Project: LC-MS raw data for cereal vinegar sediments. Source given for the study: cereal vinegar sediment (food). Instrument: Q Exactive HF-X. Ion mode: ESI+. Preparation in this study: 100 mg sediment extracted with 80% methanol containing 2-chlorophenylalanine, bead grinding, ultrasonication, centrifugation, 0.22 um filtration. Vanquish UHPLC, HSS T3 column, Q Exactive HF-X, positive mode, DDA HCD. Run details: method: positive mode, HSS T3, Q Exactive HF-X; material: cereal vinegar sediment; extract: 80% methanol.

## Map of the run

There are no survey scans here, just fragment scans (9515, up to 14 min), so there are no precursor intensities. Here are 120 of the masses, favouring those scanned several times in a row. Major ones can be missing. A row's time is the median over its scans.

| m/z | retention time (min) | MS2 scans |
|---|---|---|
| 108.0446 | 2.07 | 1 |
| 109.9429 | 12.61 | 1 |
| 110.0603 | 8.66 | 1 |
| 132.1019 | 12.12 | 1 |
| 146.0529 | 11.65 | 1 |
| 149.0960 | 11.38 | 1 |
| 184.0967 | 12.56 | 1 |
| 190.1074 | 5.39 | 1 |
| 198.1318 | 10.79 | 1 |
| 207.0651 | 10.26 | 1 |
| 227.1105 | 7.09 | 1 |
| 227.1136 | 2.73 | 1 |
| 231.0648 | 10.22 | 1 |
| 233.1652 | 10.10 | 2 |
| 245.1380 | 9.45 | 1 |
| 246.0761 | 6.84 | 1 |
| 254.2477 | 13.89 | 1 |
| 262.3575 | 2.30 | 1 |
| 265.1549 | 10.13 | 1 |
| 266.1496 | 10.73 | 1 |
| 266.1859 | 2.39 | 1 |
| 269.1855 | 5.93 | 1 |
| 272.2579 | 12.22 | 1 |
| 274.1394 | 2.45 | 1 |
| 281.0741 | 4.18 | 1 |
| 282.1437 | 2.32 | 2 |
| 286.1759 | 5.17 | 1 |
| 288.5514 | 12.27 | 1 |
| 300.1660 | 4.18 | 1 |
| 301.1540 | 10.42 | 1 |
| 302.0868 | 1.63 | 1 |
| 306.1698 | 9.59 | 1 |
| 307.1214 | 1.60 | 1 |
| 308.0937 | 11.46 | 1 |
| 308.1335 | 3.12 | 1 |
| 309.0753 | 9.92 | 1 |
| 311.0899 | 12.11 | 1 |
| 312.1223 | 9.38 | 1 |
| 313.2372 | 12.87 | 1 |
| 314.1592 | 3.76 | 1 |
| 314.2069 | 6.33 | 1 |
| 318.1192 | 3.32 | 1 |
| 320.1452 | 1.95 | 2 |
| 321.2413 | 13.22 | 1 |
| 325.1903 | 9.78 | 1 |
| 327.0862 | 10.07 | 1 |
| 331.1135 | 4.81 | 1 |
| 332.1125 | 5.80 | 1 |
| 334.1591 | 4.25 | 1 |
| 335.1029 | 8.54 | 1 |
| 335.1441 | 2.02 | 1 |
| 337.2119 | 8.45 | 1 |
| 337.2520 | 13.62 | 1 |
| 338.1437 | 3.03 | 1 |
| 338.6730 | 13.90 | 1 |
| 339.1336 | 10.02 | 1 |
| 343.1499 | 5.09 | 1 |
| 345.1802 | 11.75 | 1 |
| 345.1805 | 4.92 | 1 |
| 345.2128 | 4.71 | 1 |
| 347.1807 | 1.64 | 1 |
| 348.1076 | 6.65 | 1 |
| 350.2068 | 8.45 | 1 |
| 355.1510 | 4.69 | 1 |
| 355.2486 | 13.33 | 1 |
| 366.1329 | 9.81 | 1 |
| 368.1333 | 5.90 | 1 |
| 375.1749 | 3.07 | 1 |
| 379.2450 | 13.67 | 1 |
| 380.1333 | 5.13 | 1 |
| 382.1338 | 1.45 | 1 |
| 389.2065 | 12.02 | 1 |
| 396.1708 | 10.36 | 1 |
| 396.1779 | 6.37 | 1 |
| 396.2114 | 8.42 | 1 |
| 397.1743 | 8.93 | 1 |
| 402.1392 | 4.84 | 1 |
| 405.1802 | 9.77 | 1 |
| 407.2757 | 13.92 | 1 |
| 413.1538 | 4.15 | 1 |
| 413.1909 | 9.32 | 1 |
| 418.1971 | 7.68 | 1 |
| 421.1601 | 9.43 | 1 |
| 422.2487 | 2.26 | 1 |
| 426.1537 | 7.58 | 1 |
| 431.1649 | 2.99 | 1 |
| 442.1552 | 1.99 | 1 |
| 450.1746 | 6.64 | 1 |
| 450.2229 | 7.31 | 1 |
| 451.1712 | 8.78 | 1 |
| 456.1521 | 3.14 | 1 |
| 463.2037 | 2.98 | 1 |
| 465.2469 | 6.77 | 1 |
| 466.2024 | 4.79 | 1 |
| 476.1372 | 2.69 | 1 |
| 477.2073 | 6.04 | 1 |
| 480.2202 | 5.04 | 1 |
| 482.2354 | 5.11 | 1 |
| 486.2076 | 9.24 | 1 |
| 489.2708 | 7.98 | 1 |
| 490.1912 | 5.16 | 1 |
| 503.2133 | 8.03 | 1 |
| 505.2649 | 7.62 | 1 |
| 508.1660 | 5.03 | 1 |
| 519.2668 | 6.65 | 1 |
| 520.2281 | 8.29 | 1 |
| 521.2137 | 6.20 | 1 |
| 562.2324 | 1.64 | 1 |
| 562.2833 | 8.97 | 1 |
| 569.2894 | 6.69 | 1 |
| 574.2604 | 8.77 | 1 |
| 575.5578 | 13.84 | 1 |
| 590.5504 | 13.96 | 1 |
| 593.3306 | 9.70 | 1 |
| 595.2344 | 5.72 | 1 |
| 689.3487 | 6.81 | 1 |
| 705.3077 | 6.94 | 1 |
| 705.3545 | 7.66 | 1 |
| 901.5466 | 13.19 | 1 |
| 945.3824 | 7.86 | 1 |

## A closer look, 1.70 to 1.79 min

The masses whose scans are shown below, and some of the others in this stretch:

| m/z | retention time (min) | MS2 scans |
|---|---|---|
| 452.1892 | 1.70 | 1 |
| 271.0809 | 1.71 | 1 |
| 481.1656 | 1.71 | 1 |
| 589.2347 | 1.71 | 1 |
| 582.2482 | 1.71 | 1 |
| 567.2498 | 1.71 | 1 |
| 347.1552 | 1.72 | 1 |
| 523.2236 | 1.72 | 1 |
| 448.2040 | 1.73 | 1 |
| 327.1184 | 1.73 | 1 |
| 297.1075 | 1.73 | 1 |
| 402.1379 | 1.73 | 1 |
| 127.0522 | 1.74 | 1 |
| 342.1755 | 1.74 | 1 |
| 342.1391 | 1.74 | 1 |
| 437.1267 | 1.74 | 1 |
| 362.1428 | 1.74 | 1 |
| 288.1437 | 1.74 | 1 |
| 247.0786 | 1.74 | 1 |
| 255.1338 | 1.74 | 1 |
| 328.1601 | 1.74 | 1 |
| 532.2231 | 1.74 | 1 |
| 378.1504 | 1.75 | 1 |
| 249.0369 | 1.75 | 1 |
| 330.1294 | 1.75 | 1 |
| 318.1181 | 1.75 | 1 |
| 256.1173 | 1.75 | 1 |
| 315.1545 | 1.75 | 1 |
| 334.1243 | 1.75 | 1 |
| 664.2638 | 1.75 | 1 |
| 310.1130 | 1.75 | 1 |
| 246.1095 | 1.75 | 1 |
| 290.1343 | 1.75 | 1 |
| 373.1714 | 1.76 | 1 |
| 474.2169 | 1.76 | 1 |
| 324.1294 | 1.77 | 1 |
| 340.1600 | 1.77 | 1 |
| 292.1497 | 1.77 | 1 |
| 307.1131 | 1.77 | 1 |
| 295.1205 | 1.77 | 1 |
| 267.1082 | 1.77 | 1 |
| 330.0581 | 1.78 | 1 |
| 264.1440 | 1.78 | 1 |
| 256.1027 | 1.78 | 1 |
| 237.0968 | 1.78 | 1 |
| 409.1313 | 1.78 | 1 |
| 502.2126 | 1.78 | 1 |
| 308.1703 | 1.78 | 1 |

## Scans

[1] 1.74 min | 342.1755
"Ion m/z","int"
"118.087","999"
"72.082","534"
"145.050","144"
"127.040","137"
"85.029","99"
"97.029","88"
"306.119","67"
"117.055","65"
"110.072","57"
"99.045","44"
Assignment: Ranked ion formulas (unconfirmed): C13H28NO9+, score 0.86. If C13H28NO9+: assigned product ions: 145.050 C6H9O4+, 127.040 C6H7O3+, 117.055 C5H9O3+, 99.045 C5H7O2+, 97.029 C5H5O2+, 85.029 C4H5O2+. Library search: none.

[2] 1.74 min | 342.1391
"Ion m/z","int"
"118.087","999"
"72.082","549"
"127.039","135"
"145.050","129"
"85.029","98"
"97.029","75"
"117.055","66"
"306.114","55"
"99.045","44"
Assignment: Ion formula C12H24NO10+; adduct and structure open. Estimated probability 0.96. Likely class: Carboxylic acids and derivatives.
Fragment ions: m/z 145.050 C6H9O4+; m/z 127.039 C6H7O3+; m/z 118.087 C5H12NO2+; m/z 117.055 C5H9O3+; m/z 99.045 C5H7O2+; m/z 97.029 C5H5O2+; m/z 85.029 C4H5O2+; m/z 72.082 C4H10N+

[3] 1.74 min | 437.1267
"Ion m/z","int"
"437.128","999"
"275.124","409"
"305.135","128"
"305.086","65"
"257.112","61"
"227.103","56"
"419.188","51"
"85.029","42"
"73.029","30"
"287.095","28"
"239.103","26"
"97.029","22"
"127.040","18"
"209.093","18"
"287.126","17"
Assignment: Mass differences fit C5H8O4 to 305.086. By mass alone: 97.029 C5H5O2+, 85.029 C4H5O2+, 73.029 C3H5O2+. No confident formula. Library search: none.

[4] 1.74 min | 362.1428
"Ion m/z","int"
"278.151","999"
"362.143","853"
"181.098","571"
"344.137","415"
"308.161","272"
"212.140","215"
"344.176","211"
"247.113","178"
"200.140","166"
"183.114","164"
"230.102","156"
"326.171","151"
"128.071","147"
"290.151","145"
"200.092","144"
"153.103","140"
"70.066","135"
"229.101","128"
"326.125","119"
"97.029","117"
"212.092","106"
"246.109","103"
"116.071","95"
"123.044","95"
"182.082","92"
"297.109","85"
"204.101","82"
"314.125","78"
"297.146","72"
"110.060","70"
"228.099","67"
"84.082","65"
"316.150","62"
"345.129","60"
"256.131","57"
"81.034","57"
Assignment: Mass differences fit 2 H2O to 326.125, C5H8O4 to 230.102, C6H10O5 to 200.092. By mass alone: 153.103 C8H13N2O+, 128.071 C6H10NO2+, 123.044 C7H7O2+, 116.071 C5H10NO2+, 110.060 C6H8NO+, 97.029 C5H5O2+, 84.082 C5H10N+, 81.034 C5H5O+, 70.066 C4H8N+. No confident formula. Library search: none.

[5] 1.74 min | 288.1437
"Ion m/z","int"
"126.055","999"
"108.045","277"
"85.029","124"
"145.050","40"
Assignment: Ion formula C13H22NO6+; adduct and structure open. Estimated probability 0.95.
Fragment ions: m/z 145.050 C6H9O4+; m/z 126.055 C6H8NO2+; m/z 108.045 C6H6NO+; m/z 85.029 C4H5O2+

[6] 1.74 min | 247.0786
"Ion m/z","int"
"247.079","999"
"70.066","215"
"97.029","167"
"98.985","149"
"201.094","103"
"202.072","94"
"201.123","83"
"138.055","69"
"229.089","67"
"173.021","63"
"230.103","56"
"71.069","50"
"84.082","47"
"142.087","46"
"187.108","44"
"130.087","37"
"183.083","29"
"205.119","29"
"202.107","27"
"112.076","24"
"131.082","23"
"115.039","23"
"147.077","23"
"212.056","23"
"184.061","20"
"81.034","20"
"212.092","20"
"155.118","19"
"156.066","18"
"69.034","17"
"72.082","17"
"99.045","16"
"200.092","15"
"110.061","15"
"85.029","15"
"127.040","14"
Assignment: By mass alone: 156.066 C7H10NO3+, 138.055 C7H8NO2+, 97.029 C5H5O2+, 85.029 C4H5O2+, 81.034 C5H5O+, 69.034 C4H5O+. No confident formula. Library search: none.

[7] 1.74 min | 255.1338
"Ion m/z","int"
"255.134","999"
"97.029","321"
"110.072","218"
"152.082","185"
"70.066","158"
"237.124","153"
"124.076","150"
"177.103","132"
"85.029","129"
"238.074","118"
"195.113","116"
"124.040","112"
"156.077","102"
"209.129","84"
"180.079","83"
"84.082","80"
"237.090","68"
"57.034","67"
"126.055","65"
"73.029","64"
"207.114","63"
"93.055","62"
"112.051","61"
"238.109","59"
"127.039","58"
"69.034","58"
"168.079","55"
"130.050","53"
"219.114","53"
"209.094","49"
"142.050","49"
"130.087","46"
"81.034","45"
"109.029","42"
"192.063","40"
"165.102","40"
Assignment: Likely formula C12H18N2O4 ([M+H]+, ion C12H19N2O4+). Estimated probability 0.84.
Fragment ions: m/z 255.134 C12H19N2O4+ precursor; m/z 238.109 C12H16NO4+ (NH3 lost); m/z 237.124 C12H17N2O3+ (H2O lost); m/z 219.114 C12H15N2O2+ (2 H2O lost); m/z 209.129 C11H17N2O2+ (CH2O2 lost); m/z 209.094 C10H13N2O3+ (C2H6O lost); m/z 207.114 C11H15N2O2+ (CH4O2 lost); m/z 195.113 C10H15N2O2+ (C2H4O2 lost); m/z 180.079 C10H12O3+•; m/z 177.103 C10H13N2O+ (C2H6O3 lost); m/z 168.079 C9H12O3+•; m/z 165.102 C9H13N2O+ (C3H6O3 lost); m/z 142.050 C6H8NO3+; m/z 130.087 C6H12NO2+; m/z 130.050 C5H8NO3+; m/z 127.039 C6H7O3+; m/z 126.055 C6H8NO2+; m/z 124.076 C7H10NO+; m/z 124.040 C6H6NO2+; m/z 109.029 C6H5O2+; m/z 97.029 C5H5O2+; m/z 93.055 C3H9O3+; m/z 85.029 C4H5O2+; m/z 84.082 C5H10N+; m/z 81.034 C5H5O+; m/z 73.029 C3H5O2+; m/z 70.066 C4H8N+; m/z 69.034 C4H5O+; m/z 57.034 C3H5O+

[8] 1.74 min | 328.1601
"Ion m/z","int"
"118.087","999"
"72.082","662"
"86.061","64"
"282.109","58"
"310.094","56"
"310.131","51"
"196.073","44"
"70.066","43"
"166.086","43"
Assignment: By mass alone: 118.087 C5H12NO2+, 86.061 C4H8NO+, 72.082 C4H10N+. Ranked ion formulas (unconfirmed): C12H26NO9+, score 0.77. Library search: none.

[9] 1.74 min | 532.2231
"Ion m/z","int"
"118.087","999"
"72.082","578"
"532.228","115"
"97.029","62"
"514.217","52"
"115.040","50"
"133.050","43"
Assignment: Ranked ion formulas (unconfirmed): C20H38NO15+, score 0.87. If C20H38NO15+: assigned product ions: 133.050 C5H9O4+, 118.087 C5H12NO2+, 115.040 C5H7O3+, 97.029 C5H5O2+, 72.082 C4H10N+. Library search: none.

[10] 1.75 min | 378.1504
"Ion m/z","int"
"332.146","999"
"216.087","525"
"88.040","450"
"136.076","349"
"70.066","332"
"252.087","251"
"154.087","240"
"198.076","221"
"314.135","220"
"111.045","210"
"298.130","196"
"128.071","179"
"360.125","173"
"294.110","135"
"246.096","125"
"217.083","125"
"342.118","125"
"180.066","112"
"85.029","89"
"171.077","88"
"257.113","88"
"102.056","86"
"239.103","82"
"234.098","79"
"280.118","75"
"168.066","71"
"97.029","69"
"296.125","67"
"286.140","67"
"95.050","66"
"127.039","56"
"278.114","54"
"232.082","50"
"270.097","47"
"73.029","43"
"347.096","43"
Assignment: Tentative composition C14H24N3O9+. This ion alone may not settle the call. Estimated probability 0.73.
Fragment ions: m/z 332.146 C13H22N3O7+ (CH2O2 lost); m/z 296.125 C13H18N3O5+; m/z 294.110 C13H16N3O5+; m/z 286.140 C12H20N3O5+ (C2H4O4 lost); m/z 278.114 C13H16N3O4+; m/z 252.087 C12H14NO5+; m/z 239.103 C11H15N2O4+; m/z 234.098 C9H16NO6+; m/z 232.082 C9H14NO6+; m/z 217.083 C8H13N2O5+; m/z 216.087 C9H14NO5+; m/z 198.076 C9H12NO4+; m/z 180.066 C9H10NO3+; m/z 171.077 C7H11N2O3+; m/z 168.066 C8H10NO3+; m/z 154.087 C8H12NO2+; m/z 136.076 C8H10NO+; m/z 128.071 C6H10NO2+; m/z 127.039 C6H7O3+; m/z 111.045 C6H7O2+; m/z 102.056 C4H8NO2+; m/z 97.029 C5H5O2+; m/z 95.050 C6H7O+; m/z 88.040 C3H6NO2+; m/z 85.029 C4H5O2+; m/z 73.029 C3H5O2+; m/z 70.066 C4H8N+

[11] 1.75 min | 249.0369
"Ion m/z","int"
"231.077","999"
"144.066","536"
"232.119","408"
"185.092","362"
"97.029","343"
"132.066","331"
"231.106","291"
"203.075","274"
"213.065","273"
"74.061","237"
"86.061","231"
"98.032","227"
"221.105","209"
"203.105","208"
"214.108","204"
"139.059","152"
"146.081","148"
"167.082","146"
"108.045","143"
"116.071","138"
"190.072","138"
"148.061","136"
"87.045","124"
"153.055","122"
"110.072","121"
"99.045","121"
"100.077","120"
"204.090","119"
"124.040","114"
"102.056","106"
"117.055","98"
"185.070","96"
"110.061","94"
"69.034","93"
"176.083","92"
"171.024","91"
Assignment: By mass alone: 153.055 C8H9O3+, 132.066 C5H10NO3+, 116.071 C5H10NO2+, 110.072 C5H8N3+, 99.045 C5H7O2+, 97.029 C5H5O2+, 87.045 C4H7O2+, 69.034 C4H5O+. No confident formula. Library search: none.

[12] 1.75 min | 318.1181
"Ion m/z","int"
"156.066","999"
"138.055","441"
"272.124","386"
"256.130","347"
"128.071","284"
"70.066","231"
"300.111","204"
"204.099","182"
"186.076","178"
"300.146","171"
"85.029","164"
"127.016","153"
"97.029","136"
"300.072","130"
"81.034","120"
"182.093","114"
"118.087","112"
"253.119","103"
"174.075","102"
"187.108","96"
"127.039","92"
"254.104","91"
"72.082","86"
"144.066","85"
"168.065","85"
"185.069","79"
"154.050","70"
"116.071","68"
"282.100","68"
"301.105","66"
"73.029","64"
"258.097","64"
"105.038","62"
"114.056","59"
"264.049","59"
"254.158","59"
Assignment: Mass differences fit C5H8O4 to 186.076, C6H10O5 to 156.066, C6H12O6 to 138.055. By mass alone: 156.066 C7H10NO3+, 154.050 C7H8NO3+, 144.066 C6H10NO3+, 138.055 C7H8NO2+, 128.071 C6H10NO2+, 127.039 C6H7O3+, 118.087 C5H12NO2+, 116.071 C5H10NO2+, 114.056 C5H8NO2+, 97.029 C5H5O2+, 85.029 C4H5O2+, 81.034 C5H5O+, 73.029 C3H5O2+, 72.082 C4H10N+, 70.066 C4H8N+. No confident formula. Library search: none.

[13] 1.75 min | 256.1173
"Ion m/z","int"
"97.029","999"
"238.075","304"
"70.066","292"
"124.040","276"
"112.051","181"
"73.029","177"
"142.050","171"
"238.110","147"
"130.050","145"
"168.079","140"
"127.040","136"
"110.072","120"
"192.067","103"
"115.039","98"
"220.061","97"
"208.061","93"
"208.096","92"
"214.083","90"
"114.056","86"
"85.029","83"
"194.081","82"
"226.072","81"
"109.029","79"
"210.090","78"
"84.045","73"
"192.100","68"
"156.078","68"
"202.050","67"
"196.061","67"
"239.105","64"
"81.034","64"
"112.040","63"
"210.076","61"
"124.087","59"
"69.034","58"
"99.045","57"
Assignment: By mass alone: 142.050 C6H8NO3+, 130.050 C5H8NO3+, 127.040 C6H7O3+, 124.087 C6H10N3+, 124.040 C6H6NO2+, 115.039 C5H7O3+, 114.056 C5H8NO2+, 112.051 C4H6N3O+, 112.040 C5H6NO2+, 110.072 C5H8N3+, 109.029 C6H5O2+, 99.045 C5H7O2+, 97.029 C5H5O2+, 85.029 C4H5O2+, 84.045 C4H6NO+, 81.034 C5H5O+, 73.029 C3H5O2+, 70.066 C4H8N+, 69.034 C4H5O+. No confident formula. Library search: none.

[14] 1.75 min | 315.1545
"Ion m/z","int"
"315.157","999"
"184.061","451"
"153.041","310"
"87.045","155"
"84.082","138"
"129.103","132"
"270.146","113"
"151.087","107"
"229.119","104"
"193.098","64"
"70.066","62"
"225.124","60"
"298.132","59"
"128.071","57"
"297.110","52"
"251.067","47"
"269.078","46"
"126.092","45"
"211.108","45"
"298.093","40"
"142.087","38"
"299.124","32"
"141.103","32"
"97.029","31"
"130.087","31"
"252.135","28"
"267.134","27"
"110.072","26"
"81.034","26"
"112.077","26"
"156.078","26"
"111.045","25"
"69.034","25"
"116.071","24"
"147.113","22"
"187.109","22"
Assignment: Tentative composition C14H23N2O6+. This ion alone may not settle the call. Estimated probability 0.78.
Fragment ions: m/z 315.157 C14H23N2O6+ precursor; m/z 299.124 C13H19N2O6+ (CH4 lost); m/z 267.134 C13H19N2O4+ (CH4O2 lost); m/z 229.119 C10H17N2O4+ (C4H6O2 lost); m/z 225.124 C11H17N2O3+ (C3H6O3 lost); m/z 211.108 C10H15N2O3+; m/z 193.098 C10H13N2O2+; m/z 187.109 C8H15N2O3+; m/z 184.061 C8H10NO4+; m/z 151.087 C8H11N2O+; m/z 147.113 C6H15N2O2+; m/z 142.087 C7H12NO2+; m/z 141.103 C7H13N2O+; m/z 130.087 C6H12NO2+; m/z 129.103 C6H13N2O+; m/z 128.071 C6H10NO2+; m/z 126.092 C7H12NO+; m/z 116.071 C5H10NO2+; m/z 112.077 C6H10NO+; m/z 111.045 C6H7O2+; m/z 97.029 C5H5O2+; m/z 87.045 C4H7O2+; m/z 84.082 C5H10N+; m/z 81.034 C5H5O+; m/z 70.066 C4H8N+; m/z 69.034 C4H5O+

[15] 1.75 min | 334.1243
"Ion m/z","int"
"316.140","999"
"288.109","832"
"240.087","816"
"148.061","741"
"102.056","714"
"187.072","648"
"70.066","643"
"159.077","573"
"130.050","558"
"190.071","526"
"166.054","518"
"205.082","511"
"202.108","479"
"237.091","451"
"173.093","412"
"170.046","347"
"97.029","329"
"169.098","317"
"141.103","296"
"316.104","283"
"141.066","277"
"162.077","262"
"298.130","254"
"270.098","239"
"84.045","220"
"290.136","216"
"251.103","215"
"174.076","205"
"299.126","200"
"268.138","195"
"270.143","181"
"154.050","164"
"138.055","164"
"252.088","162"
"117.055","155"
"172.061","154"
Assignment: Likely formula C12H19N3O8 ([M+H]+, ion C12H20N3O8+). Estimated probability 0.97.
Fragment ions: m/z 290.136 C11H20N3O6+ (CO2 lost); m/z 240.087 C11H14NO5+ (CH6N2O3 lost); m/z 205.082 C7H13N2O5+; m/z 202.108 C9H16NO4+; m/z 190.071 C7H12NO5+; m/z 187.072 C7H11N2O4+; m/z 174.076 C7H12NO4+; m/z 173.093 C7H13N2O3+; m/z 172.061 C7H10NO4+; m/z 170.046 C7H8NO4+; m/z 169.098 C8H13N2O2+; m/z 166.054 C11H6N2+•; m/z 162.077 C6H12NO4+; m/z 159.077 C6H11N2O3+; m/z 154.050 C7H8NO3+; m/z 148.061 C5H10NO4+; m/z 141.103 C7H13N2O+; m/z 141.066 C6H9N2O2+; m/z 138.055 C7H8NO2+; m/z 130.050 C5H8NO3+; m/z 117.055 C5H9O3+; m/z 102.056 C4H8NO2+; m/z 97.029 C5H5O2+; m/z 84.045 C4H6NO+; m/z 70.066 C4H8N+

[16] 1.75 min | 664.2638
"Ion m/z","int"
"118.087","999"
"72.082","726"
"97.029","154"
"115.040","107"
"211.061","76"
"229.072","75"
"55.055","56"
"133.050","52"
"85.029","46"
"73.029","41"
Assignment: By mass alone: 133.050 C5H9O4+, 118.087 C5H12NO2+, 115.040 C5H7O3+, 97.029 C5H5O2+, 72.082 C4H10N+. No confident formula. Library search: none.

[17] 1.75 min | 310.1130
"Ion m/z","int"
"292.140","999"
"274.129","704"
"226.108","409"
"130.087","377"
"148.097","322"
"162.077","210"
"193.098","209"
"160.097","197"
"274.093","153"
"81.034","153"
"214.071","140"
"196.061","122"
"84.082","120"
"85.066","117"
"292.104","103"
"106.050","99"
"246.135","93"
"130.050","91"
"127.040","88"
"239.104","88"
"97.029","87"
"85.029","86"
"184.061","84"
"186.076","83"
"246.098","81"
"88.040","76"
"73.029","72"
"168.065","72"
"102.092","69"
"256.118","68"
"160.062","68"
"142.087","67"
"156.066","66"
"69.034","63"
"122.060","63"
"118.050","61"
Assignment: Likely formula C11H19NO9 ([M+H]+, ion C11H20NO9+).

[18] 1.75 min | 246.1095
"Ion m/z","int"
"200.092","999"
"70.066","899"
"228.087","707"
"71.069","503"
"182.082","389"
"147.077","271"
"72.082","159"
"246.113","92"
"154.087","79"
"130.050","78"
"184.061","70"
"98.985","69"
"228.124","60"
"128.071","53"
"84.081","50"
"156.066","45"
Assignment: Tentative composition C12H17NNaO3+. This ion alone may not settle the call.

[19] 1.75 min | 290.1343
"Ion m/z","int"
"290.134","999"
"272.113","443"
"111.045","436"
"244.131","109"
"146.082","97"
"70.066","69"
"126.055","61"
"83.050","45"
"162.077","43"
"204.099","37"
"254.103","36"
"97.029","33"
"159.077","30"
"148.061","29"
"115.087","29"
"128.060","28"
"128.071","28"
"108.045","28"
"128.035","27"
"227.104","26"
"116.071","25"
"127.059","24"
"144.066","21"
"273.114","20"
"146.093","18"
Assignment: Tentative composition C11H20N3O6+. Estimated probability 0.74.
Fragment ions: m/z 290.134 C11H20N3O6+ precursor; m/z 244.131 C10H18N3O4+ (CH2O2 lost); m/z 227.104 C10H15N2O4+ (CH5NO2 lost); m/z 204.099 C7H14N3O4+ (C4H6O2 lost); m/z 162.077 C6H12NO4+; m/z 159.077 C6H11N2O3+; m/z 148.061 C5H10NO4+; m/z 146.093 C5H12N3O2+; m/z 146.082 C6H12NO3+; m/z 144.066 C6H10NO3+; m/z 128.071 C6H10NO2+; m/z 128.035 C5H6NO3+; m/z 126.055 C6H8NO2+; m/z 116.071 C5H10NO2+; m/z 115.087 C5H11N2O+; m/z 111.045 C6H7O2+; m/z 108.045 C6H6NO+; m/z 97.029 C5H5O2+; m/z 83.050 C5H7O+; m/z 70.066 C4H8N+

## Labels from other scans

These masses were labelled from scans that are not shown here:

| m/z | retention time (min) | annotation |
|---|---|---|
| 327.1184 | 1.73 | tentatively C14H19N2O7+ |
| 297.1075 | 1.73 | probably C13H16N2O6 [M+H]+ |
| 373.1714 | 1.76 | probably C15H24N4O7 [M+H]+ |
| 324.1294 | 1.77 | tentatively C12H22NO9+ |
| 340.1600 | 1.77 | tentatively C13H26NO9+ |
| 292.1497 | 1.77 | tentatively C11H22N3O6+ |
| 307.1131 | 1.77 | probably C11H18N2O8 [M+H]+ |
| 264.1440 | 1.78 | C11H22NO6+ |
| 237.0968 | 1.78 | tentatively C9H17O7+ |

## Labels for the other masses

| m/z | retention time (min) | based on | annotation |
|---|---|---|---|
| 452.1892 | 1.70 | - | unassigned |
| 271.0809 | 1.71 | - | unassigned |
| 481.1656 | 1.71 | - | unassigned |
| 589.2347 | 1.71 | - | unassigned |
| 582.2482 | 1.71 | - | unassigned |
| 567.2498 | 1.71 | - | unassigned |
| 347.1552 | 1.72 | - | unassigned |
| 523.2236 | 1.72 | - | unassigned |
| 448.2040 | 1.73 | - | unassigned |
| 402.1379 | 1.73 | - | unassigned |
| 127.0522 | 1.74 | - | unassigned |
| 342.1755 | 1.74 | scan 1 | unassigned |
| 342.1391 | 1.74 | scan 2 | C12H24NO10+ |
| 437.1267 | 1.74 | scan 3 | unassigned |
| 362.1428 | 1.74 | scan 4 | unassigned |
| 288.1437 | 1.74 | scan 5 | C13H22NO6+ |
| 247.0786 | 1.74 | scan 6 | unassigned |
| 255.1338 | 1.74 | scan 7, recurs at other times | probably C12H18N2O4 [M+H]+ (perhaps background, or a peak's tail) |
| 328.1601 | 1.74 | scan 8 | unassigned |
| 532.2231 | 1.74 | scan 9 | unassigned |
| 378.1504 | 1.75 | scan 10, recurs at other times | tentatively C14H24N3O9+ (perhaps background, or a peak's tail) |
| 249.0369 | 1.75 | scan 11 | unassigned |
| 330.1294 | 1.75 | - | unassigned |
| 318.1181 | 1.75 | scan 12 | unassigned |
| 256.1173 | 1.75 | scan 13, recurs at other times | unassigned (perhaps background, or a peak's tail) |
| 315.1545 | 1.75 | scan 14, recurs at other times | tentatively C14H23N2O6+ (perhaps background, or a peak's tail) |
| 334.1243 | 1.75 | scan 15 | probably C12H19N3O8 [M+H]+ |
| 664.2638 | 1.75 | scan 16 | unassigned |
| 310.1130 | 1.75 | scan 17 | probably C11H19NO9 [M+H]+ |
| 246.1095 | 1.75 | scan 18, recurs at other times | tentatively C12H17NNaO3+ (perhaps background, or a peak's tail) |
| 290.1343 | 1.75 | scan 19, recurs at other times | tentatively C11H20N3O6+ (perhaps background, or a peak's tail) |
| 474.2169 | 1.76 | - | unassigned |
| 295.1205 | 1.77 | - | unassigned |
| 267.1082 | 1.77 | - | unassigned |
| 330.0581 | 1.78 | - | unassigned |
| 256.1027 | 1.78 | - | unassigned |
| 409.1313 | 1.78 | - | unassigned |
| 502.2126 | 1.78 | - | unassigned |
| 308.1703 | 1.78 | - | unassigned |